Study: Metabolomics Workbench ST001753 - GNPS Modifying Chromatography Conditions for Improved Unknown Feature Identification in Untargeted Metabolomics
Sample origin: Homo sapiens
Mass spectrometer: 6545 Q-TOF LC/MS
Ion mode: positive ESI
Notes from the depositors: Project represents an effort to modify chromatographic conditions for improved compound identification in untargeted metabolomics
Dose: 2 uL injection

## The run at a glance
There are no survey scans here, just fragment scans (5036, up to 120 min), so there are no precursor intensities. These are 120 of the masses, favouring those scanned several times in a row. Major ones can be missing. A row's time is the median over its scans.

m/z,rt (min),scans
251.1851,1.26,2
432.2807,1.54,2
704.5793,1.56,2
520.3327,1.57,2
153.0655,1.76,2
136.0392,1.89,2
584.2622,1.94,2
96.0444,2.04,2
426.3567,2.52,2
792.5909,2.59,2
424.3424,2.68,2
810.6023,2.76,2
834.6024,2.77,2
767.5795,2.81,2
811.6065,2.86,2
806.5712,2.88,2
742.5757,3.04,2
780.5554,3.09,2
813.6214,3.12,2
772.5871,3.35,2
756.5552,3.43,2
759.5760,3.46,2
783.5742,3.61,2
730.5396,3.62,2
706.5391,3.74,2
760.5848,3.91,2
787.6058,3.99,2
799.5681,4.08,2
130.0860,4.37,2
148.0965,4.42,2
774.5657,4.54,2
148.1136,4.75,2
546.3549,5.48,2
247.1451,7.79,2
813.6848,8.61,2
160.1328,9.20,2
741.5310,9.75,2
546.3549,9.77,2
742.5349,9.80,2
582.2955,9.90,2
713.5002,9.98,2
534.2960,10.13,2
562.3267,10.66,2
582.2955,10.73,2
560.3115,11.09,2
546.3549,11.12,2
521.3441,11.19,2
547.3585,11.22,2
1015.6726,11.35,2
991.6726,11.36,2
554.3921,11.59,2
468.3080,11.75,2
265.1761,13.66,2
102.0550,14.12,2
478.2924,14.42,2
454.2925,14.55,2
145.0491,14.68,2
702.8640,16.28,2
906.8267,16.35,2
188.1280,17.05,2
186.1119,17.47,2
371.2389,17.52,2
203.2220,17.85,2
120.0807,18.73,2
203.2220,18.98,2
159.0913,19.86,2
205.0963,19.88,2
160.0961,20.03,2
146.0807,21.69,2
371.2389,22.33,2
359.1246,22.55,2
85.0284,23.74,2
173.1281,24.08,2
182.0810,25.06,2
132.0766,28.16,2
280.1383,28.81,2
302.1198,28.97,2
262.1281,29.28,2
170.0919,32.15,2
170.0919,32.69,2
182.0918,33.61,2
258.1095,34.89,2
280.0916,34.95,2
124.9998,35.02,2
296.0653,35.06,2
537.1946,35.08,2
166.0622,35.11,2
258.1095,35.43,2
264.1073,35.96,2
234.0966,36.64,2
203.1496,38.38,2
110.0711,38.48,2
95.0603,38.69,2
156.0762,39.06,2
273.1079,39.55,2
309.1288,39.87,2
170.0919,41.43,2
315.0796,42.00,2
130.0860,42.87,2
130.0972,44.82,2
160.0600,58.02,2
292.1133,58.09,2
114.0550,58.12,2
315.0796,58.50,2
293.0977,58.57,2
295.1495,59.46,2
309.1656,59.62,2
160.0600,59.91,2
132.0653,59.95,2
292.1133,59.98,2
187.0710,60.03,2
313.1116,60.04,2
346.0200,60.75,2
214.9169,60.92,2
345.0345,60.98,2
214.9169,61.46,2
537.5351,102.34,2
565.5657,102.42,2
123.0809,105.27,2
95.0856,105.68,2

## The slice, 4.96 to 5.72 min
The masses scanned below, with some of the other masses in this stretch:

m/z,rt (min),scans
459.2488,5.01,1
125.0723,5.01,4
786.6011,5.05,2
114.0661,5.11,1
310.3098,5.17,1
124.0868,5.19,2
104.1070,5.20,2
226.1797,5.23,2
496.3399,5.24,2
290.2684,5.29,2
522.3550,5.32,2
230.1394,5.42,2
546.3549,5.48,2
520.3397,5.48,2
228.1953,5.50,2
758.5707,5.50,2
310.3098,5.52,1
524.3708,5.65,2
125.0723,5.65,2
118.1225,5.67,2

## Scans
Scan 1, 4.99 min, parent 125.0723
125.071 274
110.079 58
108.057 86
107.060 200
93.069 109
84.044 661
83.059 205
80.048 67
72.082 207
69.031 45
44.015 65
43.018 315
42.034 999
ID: The ion is C6H9N2O+.
Peaks:
- 42.034: C2H4N+ (C4H5NO lost)
- 43.018: C2H3O+ (C4H6N2 lost)
- 83.059: C4H7N2+ (C2H2O lost)
- 84.044: C4H6NO+ (C2H3N lost)
- 107.060: C6H7N2+ (H2O lost)
- 125.071: precursor

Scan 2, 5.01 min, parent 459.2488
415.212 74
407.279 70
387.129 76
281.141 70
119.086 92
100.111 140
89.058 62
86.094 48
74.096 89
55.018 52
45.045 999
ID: Fragments with one fitting formula: 119.086 C9H11+, 74.096 C4H12N+, 55.018 C3H3O+.

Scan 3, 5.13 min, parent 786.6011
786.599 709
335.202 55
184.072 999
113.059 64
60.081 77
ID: [M+H]+ of PC 36:2, C44H84NO8P (rule-based lipid annotation). Sum composition; the individual chains are not resolved.
Peaks:
- 60.081: C3H10N+
- 113.059: C6H9O2+
- 786.599: precursor

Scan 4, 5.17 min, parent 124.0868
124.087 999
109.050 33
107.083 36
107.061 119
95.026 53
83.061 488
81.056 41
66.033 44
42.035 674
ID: The ion is C6H10N3+.
Peaks:
- 42.035: C2H4N+ (C4H6N2 lost)
- 66.033: C4H4N+ (C2H6N2 lost)
- 83.061: C4H7N2+ (C2H3N lost)
- 107.061: C6H7N2+ (NH3 lost)
- 124.087: precursor

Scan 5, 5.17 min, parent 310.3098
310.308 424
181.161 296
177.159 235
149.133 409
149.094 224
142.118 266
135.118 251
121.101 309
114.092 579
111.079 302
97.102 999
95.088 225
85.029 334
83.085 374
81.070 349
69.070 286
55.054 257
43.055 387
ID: A weak lead: FA 20:1 amide, C20H39NO, [M+H]+.
Peaks:
- 43.055: C3H7+
- 55.054: C4H7+
- 69.070: C5H9+
- 81.070: C6H9+
- 83.085: C6H11+
- 97.102: C7H13+
- 114.092: C6H12NO+ (C14H28 lost)
- 121.101: C9H13+
- 149.133: C11H17+
- 310.308: precursor

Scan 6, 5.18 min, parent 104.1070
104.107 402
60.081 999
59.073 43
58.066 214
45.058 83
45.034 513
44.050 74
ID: Choline, C5H14NO, [M]+, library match (level 2). SMILES C[N+](C)(C)CCO. Belongs to Organic nitrogen compounds > Organonitrogen compounds.
Peaks:
- 45.034: C2H5O+ (C3H9N lost)
- 58.066: C3H8N+ dimethyliminium
- 60.081: C3H10N+ protonated trimethylamine
- 104.107: precursor

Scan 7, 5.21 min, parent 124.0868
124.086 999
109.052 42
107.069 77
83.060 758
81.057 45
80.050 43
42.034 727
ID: The ion is C6H10N3+.
Peaks:
- 42.034: C2H4N+ (C4H6N2 lost)
- 80.050: C5H6N+ (CH4N2 lost)
- 83.060: C4H7N2+ (C2H3N lost)
- 124.086: precursor

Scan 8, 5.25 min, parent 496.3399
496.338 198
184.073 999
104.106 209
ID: lysophosphatidylcholine; LPC 16:0; C24H50NO7P; [M+H]+.
Peaks:
- 104.106: C5H14NO+
- 184.073: C5H15NO4P+
- 496.338: precursor

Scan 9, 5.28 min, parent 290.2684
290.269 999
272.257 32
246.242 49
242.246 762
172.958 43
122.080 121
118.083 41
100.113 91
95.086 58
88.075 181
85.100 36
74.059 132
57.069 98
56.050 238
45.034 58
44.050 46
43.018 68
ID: The ion is C16H36NO3+. Likely class: Organonitrogen compounds.
Peaks:
- 43.018: C2H3O+
- 44.050: C2H6N+
- 45.034: C2H5O+
- 56.050: C3H6N+
- 57.069: C4H9+
- 74.059: C3H8NO+
- 85.100: C6H13+
- 88.075: C4H10NO+
- 100.113: C6H14N+ (C10H22O3 lost)
- 122.080: C4H12NO3+ (C12H24 lost)
- 242.246: C15H32NO+ (CH4O2 lost)
- 246.242: C14H32NO2+ (C2H4O lost)
- 272.257: C16H34NO2+ (H2O lost)
- 290.269: precursor

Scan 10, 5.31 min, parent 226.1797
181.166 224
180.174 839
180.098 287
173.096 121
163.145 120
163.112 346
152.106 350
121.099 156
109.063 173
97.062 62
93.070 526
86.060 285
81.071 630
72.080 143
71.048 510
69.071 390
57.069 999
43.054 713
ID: The ion is C13H24NO2+.
Peaks:
- 43.054: C3H7+ (C10H17NO2 lost)
- 57.069: C4H9+ (C9H15NO2 lost)
- 71.048: C4H7O+ (C9H17NO lost)
- 72.080: C4H10N+ (C9H14O2 lost)
- 86.060: C4H8NO+ (C9H16O lost)
- 93.070: C7H9+ (C6H15NO2 lost)
- 152.106: C9H14NO+ (C4H10O lost)
- 163.112: C11H15O+
- 180.174: C12H22N+ (CH2O2 lost)

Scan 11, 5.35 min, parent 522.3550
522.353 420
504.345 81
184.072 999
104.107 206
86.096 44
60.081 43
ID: lysophosphatidylcholine; LPC 18:1; C26H52NO7P; [M+H]+.
Peaks:
- 60.081: C3H10N+
- 86.096: C5H12N+
- 104.107: C5H14NO+
- 184.072: C5H15NO4P+
- 504.345: C26H51NO6P+ (H2O lost)
- 522.353: precursor

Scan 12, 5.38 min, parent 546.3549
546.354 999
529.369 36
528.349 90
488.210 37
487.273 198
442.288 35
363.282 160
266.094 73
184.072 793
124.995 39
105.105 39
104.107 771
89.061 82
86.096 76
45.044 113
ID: Tentative composition C26H54NNaO7P+. Likely class: Glycerophospholipids.
Peaks:
- 86.096: C5H12N+
- 104.107: C5H14NO+
- 546.354: precursor

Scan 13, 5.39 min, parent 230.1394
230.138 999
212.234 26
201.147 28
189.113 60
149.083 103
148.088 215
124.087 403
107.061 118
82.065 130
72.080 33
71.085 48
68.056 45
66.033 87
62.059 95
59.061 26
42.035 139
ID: The ion is C12H16N5+. Likely class: Diazines.
Peaks:
- 59.061: C2H7N2+ (C10H9N3 lost)
- 66.033: C4H4N+ (C8H12N4 lost)
- 71.085: C5H11+ (C7H5N5 lost)
- 72.080: C4H10N+ (C8H6N4 lost)
- 82.065: C5H8N+ (C7H8N4 lost)
- 107.061: C6H7N2+ (C6H9N3 lost)
- 124.087: C6H10N3+ (C6H6N2 lost)
- 148.088: C8H10N3+ (C4H6N2 lost)
- 149.083: C7H9N4+ (C5H7N lost)
- 189.113: C10H13N4+ (C2H3N lost)
- 230.138: precursor

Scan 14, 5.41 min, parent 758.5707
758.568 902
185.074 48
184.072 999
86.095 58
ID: Level 3: PC 34:2 | C42H80NO8P | [M+H]+.
Peaks:
- 184.072: C5H15NO4P+
- 758.568: precursor

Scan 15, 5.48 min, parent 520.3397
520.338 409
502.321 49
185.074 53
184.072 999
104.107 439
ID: lysophosphatidylcholine; LPC 18:2; C26H50NO7P; [M+H]+.
Peaks:
- 104.107: C5H14NO+
- 184.072: C5H15NO4P+
- 520.338: precursor

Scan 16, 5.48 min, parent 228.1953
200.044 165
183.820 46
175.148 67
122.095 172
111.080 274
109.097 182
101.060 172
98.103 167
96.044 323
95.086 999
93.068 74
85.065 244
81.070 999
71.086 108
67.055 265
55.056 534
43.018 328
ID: The ion is C13H26NO2+.
Peaks:
- 43.018: C2H3O+ (C11H23NO lost)
- 67.055: C5H7+ (C8H19NO2 lost)
- 71.086: C5H11+ (C8H15NO2 lost)
- 81.070: C6H9+ (C7H17NO2 lost)
- 85.065: C5H9O+ (C8H17NO lost)
- 95.086: C7H11+ (C6H15NO2 lost)
- 96.044: C5H6NO+
- 101.060: C5H9O2+ (C8H17N lost)
- 111.080: C7H11O+ (C6H15NO lost)
- 175.148: C13H19+ (2 H2O + NH3 lost)

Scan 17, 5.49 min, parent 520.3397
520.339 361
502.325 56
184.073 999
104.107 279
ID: Lipid: LPC 18:2 (C26H50NO7P, [M+H]+). Double-bond position and branching are not determined.
Peaks:
- 104.107: C5H14NO+
- 184.073: C5H15NO4P+
- 502.325: C26H49NO6P+ (H2O lost)
- 520.339: precursor

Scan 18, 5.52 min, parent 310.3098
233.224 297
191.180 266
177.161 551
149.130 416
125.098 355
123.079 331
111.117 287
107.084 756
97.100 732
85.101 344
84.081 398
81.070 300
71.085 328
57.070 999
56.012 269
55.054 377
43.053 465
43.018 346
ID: The ion is C20H40NO+.
Peaks:
- 43.018: C2H3O+
- 55.054: C4H7+
- 56.012: C2H2NO+
- 57.070: C4H9+
- 71.085: C5H11+
- 81.070: C6H9+
- 84.081: C5H10N+
- 85.101: C6H13+
- 107.084: C8H11+
- 111.117: C8H15+ (C12H25NO lost)
- 123.079: C8H11O+

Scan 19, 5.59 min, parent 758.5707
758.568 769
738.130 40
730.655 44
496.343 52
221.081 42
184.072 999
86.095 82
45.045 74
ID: Fragments are those of a phosphatidylcholine. Mass fits PC 34:2, C42H80NO8P, as [M+H]+.
Peaks:
- 184.072: C5H15NO4P+
- 221.081: C12H13O4+
- 758.568: precursor

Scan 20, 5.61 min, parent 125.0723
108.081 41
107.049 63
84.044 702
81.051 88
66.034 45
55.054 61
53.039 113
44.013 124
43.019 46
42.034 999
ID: The ion is C6H9N2O+.
Peaks:
- 42.034: C2H4N+ (C4H5NO lost)
- 44.013: CH2NO+ (C5H7N lost)
- 53.039: C4H5+ (C2H4N2O lost)
- 55.054: C4H7+ (C2H2N2O lost)
- 66.034: C4H4N+ (C2H5NO lost)
- 84.044: C4H6NO+ (C2H3N lost)

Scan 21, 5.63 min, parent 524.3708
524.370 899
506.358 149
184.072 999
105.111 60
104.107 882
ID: Lipid: LPC 18:0 (C26H54NO7P, [M+H]+).
Peaks:
- 104.107: C5H14NO+
- 184.072: C5H15NO4P+
- 506.358: C26H53NO6P+ (H2O lost)
- 524.370: precursor

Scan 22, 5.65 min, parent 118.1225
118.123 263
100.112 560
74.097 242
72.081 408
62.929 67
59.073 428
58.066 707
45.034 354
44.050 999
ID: N,N-Diethylethanolamine, C6H15NO, [M+H]+, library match (level 2). SMILES CCN(CC)CCO. Compound class: Organic nitrogen compounds / Organonitrogen compounds.
Peaks:
- 44.050: C2H6N+ (C4H10O lost)
- 45.034: C2H5O+ (C4H11N lost)
- 58.066: C3H8N+ (C3H8O lost)
- 72.081: C4H10N+ (C2H6O lost)
- 74.097: C4H12N+ (C2H4O lost)
- 100.112: C6H14N+ (H2O lost)
- 118.123: precursor

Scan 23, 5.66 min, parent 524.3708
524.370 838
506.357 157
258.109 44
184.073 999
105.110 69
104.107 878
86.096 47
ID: Level 3: LPC 18:0 | C26H54NO7P | [M+H]+. Branching and the place of the chain on the backbone are not determined.
Peaks:
- 86.096: C5H12N+
- 104.107: C5H14NO+
- 184.073: C5H15NO4P+
- 258.109: C8H21NO6P+
- 506.357: C26H53NO6P+ (H2O lost)
- 524.370: precursor

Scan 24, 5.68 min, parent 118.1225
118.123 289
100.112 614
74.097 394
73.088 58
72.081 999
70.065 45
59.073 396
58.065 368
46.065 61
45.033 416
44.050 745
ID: N,N-Diethylethanolamine, C6H15NO, [M+H]+, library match (level 2). SMILES CCN(CC)CCO. Belongs to Organic nitrogen compounds > Organonitrogen compounds.
Peaks:
- 44.050: C2H6N+ (C4H10O lost)
- 45.033: C2H5O+ (C4H11N lost)
- 46.065: C2H8N+ (C4H8O lost)
- 58.065: C3H8N+ (C3H8O lost)
- 70.065: C4H8N+
- 72.081: C4H10N+ (C2H6O lost)
- 74.097: C4H12N+ (C2H4O lost)
- 100.112: C6H14N+ (H2O lost)
- 118.123: precursor

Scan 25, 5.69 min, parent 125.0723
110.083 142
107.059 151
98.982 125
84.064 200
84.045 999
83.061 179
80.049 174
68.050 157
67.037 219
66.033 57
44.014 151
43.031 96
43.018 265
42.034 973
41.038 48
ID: The ion is C6H9N2O+.
Peaks:
- 41.038: C3H5+ (C3H4N2O lost)
- 42.034: C2H4N+ (C4H5NO lost)
- 43.018: C2H3O+ (C4H6N2 lost)
- 44.014: CH2NO+ (C5H7N lost)
- 66.033: C4H4N+ (C2H5NO lost)
- 68.050: C4H6N+ (C2H3NO lost)
- 80.049: C5H6N+ (CH3NO lost)
- 83.061: C4H7N2+ (C2H2O lost)
- 84.045: C4H6NO+ (C2H3N lost)

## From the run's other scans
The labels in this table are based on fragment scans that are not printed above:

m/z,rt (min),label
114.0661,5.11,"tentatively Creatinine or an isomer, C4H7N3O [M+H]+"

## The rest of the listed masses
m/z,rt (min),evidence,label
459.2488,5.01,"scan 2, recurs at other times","unknown (perhaps background, or a peak's tail)"
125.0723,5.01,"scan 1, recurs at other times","C6H9N2O+ (perhaps background, or a peak's tail)"
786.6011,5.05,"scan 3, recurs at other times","PC 36:2, C44H84NO8P [M+H]+ (perhaps background, or a peak's tail)"
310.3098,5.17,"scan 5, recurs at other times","tentatively FA 20:1 amide, C20H39NO [M+H]+ (perhaps background, or a peak's tail)"
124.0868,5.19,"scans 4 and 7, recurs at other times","C6H10N3+ (perhaps background, or a peak's tail)"
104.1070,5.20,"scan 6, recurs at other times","putatively Choline, C5H14NO [M]+ (perhaps background, or a peak's tail)"
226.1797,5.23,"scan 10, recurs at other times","C13H24NO2+ (perhaps background, or a peak's tail)"
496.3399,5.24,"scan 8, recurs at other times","LPC 16:0, C24H50NO7P [M+H]+ (perhaps background, or a peak's tail)"
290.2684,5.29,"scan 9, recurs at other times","C16H36NO3+ (perhaps background, or a peak's tail)"
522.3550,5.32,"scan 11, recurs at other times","LPC 18:1, C26H52NO7P [M+H]+ (perhaps background, or a peak's tail)"
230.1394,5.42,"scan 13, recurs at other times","C12H16N5+ (perhaps background, or a peak's tail)"
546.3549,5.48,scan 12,tentatively C26H54NNaO7P+
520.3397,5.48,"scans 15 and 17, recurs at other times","LPC 18:2, C26H50NO7P [M+H]+ (perhaps background, or a peak's tail)"
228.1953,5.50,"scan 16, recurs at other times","C13H26NO2+ (perhaps background, or a peak's tail)"
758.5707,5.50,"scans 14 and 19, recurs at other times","PC 34:2, C42H80NO8P [M+H]+ (perhaps background, or a peak's tail)"
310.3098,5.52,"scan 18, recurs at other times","C20H40NO+ (perhaps background, or a peak's tail)"
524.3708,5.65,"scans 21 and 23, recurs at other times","LPC 18:0, C26H54NO7P [M+H]+ (perhaps background, or a peak's tail)"
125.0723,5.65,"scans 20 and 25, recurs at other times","C6H9N2O+ (perhaps background, or a peak's tail)"
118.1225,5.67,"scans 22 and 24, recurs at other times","putatively N,N-Diethylethanolamine, C6H15NO [M+H]+, usually a lab contaminant (perhaps background, or a peak's tail)"